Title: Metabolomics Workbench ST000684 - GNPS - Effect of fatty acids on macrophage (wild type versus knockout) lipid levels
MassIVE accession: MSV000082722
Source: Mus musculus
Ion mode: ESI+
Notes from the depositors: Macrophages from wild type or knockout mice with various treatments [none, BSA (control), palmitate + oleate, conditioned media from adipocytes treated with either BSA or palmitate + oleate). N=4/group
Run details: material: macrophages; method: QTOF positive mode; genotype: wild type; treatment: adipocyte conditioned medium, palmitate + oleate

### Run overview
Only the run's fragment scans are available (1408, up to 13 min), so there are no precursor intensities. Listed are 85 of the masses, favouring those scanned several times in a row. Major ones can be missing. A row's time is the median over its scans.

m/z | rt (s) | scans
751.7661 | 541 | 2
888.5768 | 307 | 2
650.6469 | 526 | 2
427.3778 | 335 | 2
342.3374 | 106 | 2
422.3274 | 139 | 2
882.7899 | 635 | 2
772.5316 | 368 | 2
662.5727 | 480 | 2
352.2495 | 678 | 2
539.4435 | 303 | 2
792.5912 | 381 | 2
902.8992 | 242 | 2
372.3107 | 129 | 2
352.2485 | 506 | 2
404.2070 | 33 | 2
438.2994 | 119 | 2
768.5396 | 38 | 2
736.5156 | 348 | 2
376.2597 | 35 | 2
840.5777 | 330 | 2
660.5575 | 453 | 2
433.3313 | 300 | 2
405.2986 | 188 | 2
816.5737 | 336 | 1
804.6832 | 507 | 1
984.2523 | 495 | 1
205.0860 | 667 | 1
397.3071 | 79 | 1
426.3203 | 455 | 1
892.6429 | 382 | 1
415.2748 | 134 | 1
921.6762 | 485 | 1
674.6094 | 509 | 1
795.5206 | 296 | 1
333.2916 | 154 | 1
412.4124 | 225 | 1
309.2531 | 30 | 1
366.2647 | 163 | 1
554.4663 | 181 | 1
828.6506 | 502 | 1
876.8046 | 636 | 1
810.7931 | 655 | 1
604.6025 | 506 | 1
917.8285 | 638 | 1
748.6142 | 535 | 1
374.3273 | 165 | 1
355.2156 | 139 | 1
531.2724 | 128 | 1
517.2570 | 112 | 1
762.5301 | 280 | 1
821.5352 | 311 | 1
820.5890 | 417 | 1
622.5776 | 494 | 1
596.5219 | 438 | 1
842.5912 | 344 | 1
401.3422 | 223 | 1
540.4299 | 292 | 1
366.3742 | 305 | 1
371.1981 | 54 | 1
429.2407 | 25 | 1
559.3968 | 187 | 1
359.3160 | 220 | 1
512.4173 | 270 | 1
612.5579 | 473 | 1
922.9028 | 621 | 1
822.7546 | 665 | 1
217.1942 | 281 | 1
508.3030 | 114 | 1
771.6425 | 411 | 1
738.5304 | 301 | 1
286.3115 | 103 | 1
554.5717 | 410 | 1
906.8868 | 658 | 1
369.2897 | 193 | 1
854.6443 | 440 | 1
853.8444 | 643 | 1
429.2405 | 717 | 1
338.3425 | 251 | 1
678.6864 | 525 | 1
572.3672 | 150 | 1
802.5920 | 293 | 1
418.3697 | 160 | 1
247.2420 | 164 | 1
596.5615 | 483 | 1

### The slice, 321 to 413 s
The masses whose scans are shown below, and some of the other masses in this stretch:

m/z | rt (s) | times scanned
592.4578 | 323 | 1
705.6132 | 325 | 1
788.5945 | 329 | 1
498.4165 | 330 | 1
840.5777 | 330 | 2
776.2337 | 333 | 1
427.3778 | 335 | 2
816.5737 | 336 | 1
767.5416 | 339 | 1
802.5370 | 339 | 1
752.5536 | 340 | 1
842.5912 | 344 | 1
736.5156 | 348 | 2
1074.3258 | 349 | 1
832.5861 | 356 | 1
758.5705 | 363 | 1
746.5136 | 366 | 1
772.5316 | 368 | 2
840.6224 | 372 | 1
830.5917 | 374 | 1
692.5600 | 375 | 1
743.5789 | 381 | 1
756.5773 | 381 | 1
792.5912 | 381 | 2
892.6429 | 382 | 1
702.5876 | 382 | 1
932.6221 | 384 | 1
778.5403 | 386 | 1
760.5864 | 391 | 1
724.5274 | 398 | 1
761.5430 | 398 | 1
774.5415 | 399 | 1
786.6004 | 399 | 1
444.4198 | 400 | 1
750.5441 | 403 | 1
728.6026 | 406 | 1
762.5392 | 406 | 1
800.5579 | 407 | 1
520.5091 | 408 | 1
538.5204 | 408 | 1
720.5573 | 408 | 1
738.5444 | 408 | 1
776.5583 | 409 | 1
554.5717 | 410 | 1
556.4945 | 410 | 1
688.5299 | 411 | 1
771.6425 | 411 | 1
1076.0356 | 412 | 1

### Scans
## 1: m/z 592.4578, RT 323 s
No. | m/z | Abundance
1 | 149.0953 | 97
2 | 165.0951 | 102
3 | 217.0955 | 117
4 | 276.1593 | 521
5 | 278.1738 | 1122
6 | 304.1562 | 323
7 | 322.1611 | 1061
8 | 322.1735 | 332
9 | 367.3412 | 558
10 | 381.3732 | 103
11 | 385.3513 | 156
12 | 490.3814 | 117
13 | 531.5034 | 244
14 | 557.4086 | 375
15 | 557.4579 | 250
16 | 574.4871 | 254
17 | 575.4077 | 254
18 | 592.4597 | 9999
Candidate ion formulas, none certain: C32H66NO6S+, score 0.22. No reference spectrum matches.

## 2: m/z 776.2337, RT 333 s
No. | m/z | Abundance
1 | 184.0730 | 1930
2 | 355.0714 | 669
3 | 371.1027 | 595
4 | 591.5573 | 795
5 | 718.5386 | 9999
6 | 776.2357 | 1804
Reads as siloxane background ion. This scan alone may not settle the call.

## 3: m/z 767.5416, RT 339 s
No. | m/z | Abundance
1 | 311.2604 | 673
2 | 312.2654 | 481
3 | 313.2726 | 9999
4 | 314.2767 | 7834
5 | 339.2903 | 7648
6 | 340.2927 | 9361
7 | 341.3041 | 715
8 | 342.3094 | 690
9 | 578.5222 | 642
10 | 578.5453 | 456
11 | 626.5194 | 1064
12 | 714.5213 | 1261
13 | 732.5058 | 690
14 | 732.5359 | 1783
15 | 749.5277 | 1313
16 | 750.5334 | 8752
Neutral losses: H2O to 749.5277, C2H8NO4P to 626.5194. Formula: undetermined. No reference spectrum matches.

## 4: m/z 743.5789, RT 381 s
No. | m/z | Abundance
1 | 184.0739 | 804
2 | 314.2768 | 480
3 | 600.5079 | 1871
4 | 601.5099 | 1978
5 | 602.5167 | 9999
Tentatively the lipid PC O-34:3 (C42H80NO7P, [M+H]+). The selected precursor is its M+1 isotope peak.

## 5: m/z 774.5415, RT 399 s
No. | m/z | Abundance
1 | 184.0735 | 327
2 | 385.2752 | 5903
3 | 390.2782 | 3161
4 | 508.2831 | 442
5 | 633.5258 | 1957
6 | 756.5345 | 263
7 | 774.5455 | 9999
The ion is C45H77NO7P+.
Annotated peaks: m/z 184.0735 C5H15NO4P+ | m/z 385.2752 C25H37O3+ | m/z 508.2831 C27H43NO6P+ | m/z 633.5258 C43H69O3+ | m/z 756.5345 C45H75NO6P+ loss of H2O | m/z 774.5455 precursor

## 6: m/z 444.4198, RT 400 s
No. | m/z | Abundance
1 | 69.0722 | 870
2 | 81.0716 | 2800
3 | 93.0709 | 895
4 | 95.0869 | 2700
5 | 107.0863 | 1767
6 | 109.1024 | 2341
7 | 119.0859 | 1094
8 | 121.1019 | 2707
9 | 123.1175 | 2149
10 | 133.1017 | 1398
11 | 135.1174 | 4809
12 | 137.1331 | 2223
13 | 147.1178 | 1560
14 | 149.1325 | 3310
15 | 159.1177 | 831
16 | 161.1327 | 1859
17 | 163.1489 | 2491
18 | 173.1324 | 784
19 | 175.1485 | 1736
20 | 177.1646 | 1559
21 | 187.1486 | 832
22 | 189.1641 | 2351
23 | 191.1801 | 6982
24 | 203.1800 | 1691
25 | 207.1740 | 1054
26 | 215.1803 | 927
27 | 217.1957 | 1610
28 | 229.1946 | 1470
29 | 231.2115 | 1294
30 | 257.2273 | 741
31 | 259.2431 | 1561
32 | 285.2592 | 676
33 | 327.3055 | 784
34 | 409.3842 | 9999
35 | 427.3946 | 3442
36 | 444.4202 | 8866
C30H54NO+; most likely C30H50O as [M+NH4]+. No structure assigned. Likely class: Prenol lipids.
Annotated peaks: m/z 107.0863 C8H11+ | m/z 119.0859 C9H11+ | m/z 121.1019 C9H13+ | m/z 123.1175 C9H15+ | m/z 133.1017 C10H13+ | m/z 135.1174 C10H15+ | m/z 137.1331 C10H17+ | m/z 147.1178 C11H15+ | m/z 149.1325 C11H17+ | m/z 159.1177 C12H15+ | m/z 161.1327 C12H17+ | m/z 163.1489 C12H19+ | m/z 173.1324 C13H17+ | m/z 175.1485 C13H19+ | m/z 177.1646 C13H21+ | m/z 187.1486 C14H19+ | m/z 189.1641 C14H21+ | m/z 191.1801 C14H23+ | m/z 203.1800 C15H23+ | m/z 207.1740 C14H23O+ | m/z 215.1803 C16H23+ | m/z 217.1957 C16H25+ | m/z 229.1946 C17H25+ | m/z 231.2115 C17H27+ | m/z 257.2273 C19H29+ | m/z 259.2431 C19H31+ | m/z 285.2592 C21H33+ | m/z 327.3055 C24H39+ | m/z 409.3842 C30H49+ loss of H2O + NH3 | m/z 427.3946 C30H51O+ loss of NH3 | m/z 444.4202 precursor

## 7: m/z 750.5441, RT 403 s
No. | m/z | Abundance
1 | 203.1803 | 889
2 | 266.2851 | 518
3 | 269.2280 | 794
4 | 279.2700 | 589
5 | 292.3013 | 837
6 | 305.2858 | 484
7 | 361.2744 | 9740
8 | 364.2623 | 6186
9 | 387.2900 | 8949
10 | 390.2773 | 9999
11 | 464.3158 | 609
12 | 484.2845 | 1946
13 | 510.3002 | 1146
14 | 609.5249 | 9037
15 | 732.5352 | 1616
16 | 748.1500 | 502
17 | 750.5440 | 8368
C43H77NO7P+; most likely C43H76NO7P as [M+H]+. No structure assigned. Likely class: Glycerophospholipids.
Annotated peaks: m/z 203.1803 C15H23+ | m/z 266.2851 C18H36N+ | m/z 269.2280 C20H29+ | m/z 292.3013 C20H38N+ | m/z 361.2744 C23H37O3+ | m/z 387.2900 C25H39O3+ | m/z 464.3158 C23H47NO6P+ | m/z 484.2845 C25H43NO6P+ | m/z 510.3002 C27H45NO6P+ | m/z 609.5249 C41H69O3+ | m/z 732.5352 C43H75NO6P+ loss of H2O | m/z 750.5440 precursor

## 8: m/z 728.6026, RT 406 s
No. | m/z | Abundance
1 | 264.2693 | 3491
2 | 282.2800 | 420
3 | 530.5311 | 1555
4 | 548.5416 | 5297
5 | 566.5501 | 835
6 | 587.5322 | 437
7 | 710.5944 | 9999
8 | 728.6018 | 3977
Fragments are those of a hexosylceramide. Mass fits HexCer 18:1;O2/18:0, C42H81NO8, as [M+H]+.
Annotated peaks: m/z 264.2693 C18H34N+ | m/z 282.2800 C18H36NO+ | m/z 530.5311 C36H68NO+ | m/z 548.5416 C36H70NO2+ | m/z 566.5501 C36H72NO3+ | m/z 710.5944 C42H80NO7+ loss of H2O | m/z 728.6018 precursor

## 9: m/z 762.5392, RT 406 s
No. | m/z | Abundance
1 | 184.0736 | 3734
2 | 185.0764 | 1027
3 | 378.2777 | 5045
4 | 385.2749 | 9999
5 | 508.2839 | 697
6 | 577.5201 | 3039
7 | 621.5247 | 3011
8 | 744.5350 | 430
The ion is C44H77NO7P+. Likely class: Glycerophospholipids.
Annotated peaks: m/z 184.0736 C5H15NO4P+ | m/z 385.2749 C25H37O3+ | m/z 508.2839 C27H43NO6P+ | m/z 577.5201 C37H69O4+ | m/z 621.5247 C42H69O3+ | m/z 744.5350 C44H75NO6P+ loss of H2O

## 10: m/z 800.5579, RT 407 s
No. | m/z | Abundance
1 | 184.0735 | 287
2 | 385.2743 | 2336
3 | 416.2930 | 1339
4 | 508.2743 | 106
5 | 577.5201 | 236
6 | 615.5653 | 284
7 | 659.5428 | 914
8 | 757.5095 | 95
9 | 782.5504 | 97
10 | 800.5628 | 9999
The ion is C47H79NO7P+. Likely class: Glycerophospholipids.
Annotated peaks: m/z 184.0735 C5H15NO4P+ | m/z 385.2743 C25H37O3+ | m/z 577.5201 C37H69O4+ | m/z 659.5428 C45H71O3+ | m/z 782.5504 C47H77NO6P+ loss of H2O | m/z 800.5628 precursor

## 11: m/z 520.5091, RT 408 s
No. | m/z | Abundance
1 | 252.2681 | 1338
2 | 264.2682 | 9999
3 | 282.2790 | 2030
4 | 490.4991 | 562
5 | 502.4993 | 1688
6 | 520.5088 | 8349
The ion is C34H66NO2+.
Annotated peaks: m/z 252.2681 C17H34N+ | m/z 264.2682 C18H34N+ | m/z 282.2790 C18H36NO+ | m/z 490.4991 C33H64NO+ loss of CH2O | m/z 502.4993 C34H64NO+ loss of H2O | m/z 520.5088 precursor

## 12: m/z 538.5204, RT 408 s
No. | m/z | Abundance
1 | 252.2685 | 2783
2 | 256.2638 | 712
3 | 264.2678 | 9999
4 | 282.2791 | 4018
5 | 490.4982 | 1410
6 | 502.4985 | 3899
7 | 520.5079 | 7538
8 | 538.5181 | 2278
Level 3: Cer 18:1;O2/16:0 | C34H67NO3 | [M+H]+. Double-bond positions are not determined.
Annotated peaks: m/z 252.2685 C17H34N+ | m/z 256.2638 C16H34NO+ | m/z 264.2678 C18H34N+ | m/z 282.2791 C18H36NO+ | m/z 490.4982 C33H64NO+ loss of CH4O2 | m/z 502.4985 C34H64NO+ loss of 2 H2O | m/z 520.5079 C34H66NO2+ loss of H2O | m/z 538.5181 precursor

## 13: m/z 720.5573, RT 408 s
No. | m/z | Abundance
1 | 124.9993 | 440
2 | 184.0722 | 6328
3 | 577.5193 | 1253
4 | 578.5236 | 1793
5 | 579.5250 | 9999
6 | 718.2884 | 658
[M+H]+ of PC 31:0, C39H78NO8P (rule-based lipid annotation). Sum composition; the individual chains are not resolved.
Annotated peaks: m/z 124.9993 C2H6O4P+ | m/z 577.5193 C37H69O4+

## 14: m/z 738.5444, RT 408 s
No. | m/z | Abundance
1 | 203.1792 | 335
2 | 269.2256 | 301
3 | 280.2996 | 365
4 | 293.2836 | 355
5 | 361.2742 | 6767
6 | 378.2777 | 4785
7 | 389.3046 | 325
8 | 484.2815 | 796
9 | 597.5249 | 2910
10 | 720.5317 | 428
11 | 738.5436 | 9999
C42H77NO7P+; most likely C42H76NO7P as [M+H]+. No structure assigned.
Annotated peaks: m/z 203.1792 C15H23+ | m/z 269.2256 C20H29+ | m/z 280.2996 C19H38N+ | m/z 293.2836 C20H37O+ | m/z 361.2742 C23H37O3+ | m/z 389.3046 C25H41O3+ | m/z 484.2815 C25H43NO6P+ | m/z 597.5249 C40H69O3+ | m/z 720.5317 C42H75NO6P+ loss of H2O | m/z 738.5436 precursor

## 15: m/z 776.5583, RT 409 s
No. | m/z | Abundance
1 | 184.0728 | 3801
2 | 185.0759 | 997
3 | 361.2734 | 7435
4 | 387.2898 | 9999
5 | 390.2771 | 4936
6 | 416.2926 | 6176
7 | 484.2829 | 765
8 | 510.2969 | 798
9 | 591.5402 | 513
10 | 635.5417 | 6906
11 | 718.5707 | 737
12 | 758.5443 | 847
The ion is C45H79NO7P+. Likely class: Glycerophospholipids.
Annotated peaks: m/z 184.0728 C5H15NO4P+ | m/z 361.2734 C23H37O3+ | m/z 387.2898 C25H39O3+ | m/z 484.2829 C25H43NO6P+ | m/z 510.2969 C27H45NO6P+ | m/z 635.5417 C43H71O3+ | m/z 758.5443 C45H77NO6P+ loss of H2O

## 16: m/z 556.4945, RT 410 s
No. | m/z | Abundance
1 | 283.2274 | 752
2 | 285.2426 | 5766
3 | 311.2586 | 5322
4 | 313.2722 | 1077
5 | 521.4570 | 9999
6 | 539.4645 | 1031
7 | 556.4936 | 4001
diacylglycerol; DG 14:0_16:1; C33H62O5; [M+NH4]+. Chain lengths come from the fragments; sn-positions and double-bond positions are open.
Annotated peaks: m/z 283.2274 C17H31O3+ | m/z 285.2426 C17H33O3+ | m/z 311.2586 C19H35O3+ | m/z 313.2722 C19H37O3+ | m/z 521.4570 C33H61O4+ loss of H2O + NH3 | m/z 539.4645 C33H63O5+ loss of NH3 | m/z 556.4936 precursor

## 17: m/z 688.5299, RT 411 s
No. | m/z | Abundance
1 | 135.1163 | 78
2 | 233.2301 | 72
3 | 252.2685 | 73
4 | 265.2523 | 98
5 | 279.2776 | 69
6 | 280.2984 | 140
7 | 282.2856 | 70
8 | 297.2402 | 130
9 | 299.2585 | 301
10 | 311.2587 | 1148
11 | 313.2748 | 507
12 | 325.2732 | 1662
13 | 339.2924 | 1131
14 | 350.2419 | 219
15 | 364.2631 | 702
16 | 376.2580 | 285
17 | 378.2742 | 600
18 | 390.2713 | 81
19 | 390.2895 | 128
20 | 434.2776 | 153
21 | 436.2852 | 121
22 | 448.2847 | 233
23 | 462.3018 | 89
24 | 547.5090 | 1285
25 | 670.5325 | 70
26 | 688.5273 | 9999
C38H75NO7P+; most likely C38H74NO7P as [M+H]+. No structure assigned. Likely class: Glycerophospholipids.
Annotated peaks: m/z 135.1163 C10H15+ | m/z 252.2685 C17H34N+ | m/z 265.2523 C18H33O+ | m/z 280.2984 C19H38N+ | m/z 299.2585 C18H35O3+ | m/z 311.2587 C19H35O3+ | m/z 313.2748 C19H37O3+ | m/z 325.2732 C20H37O3+ | m/z 339.2924 C24H37N+• | m/z 448.2847 C22H43NO6P+ | m/z 547.5090 C36H67O3+ | m/z 688.5273 precursor

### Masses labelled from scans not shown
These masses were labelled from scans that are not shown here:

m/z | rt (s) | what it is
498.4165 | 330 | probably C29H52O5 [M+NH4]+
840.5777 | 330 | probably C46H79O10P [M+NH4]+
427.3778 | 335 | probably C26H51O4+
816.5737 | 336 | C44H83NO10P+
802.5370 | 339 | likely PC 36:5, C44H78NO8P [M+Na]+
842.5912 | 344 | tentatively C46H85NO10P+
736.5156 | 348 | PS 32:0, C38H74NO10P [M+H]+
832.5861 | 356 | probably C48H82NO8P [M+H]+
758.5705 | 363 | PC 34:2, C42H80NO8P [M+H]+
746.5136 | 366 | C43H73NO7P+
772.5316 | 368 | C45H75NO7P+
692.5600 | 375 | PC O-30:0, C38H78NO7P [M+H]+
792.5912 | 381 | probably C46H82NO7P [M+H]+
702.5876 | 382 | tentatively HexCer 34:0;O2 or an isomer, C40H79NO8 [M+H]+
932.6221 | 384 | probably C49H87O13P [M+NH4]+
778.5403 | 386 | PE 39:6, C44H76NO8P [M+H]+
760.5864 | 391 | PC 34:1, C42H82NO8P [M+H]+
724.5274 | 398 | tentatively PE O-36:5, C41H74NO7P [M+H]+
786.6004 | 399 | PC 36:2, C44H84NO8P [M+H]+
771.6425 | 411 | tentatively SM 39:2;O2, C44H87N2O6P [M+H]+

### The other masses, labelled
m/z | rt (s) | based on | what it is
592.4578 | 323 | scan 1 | unassigned
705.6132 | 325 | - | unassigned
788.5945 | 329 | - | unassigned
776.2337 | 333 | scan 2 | probably a siloxane background ion
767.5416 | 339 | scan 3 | unassigned
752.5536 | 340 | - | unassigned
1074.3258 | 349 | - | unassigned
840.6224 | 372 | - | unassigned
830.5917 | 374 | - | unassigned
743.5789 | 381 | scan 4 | perhaps an isotope peak of C42H81NO7P+
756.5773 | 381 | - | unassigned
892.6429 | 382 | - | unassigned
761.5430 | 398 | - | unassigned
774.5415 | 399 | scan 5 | C45H77NO7P+
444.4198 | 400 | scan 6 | probably C30H50O [M+NH4]+
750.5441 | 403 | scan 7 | probably C43H76NO7P [M+H]+
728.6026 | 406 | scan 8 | HexCer 18:1;O2/18:0, C42H81NO8 [M+H]+
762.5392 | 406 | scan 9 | C44H77NO7P+
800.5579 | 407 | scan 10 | C47H79NO7P+
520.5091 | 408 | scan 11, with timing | probably [M+H-H2O]+ of the molecule that gives 538.5204 (Cer 18:1;O2/16:0)
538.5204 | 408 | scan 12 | Cer 18:1;O2/16:0, C34H67NO3 [M+H]+
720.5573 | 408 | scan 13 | PC 31:0, C39H78NO8P [M+H]+
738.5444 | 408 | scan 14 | probably C42H76NO7P [M+H]+
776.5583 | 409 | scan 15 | C45H79NO7P+
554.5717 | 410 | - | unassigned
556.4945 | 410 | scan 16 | DG 14:0_16:1, C33H62O5 [M+NH4]+
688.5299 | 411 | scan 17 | probably C38H74NO7P [M+H]+
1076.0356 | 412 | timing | probably [2M+H]+ of the molecule that gives 538.5204 (Cer 18:1;O2/16:0)

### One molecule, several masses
- At 408 s, 3 masses probably come from one molecule, Cer 18:1;O2/16:0 (C34H67NO3): 538.5204 [M+H]+, 520.5091 [M+H-H2O]+ and 1076.0356 [2M+H]+.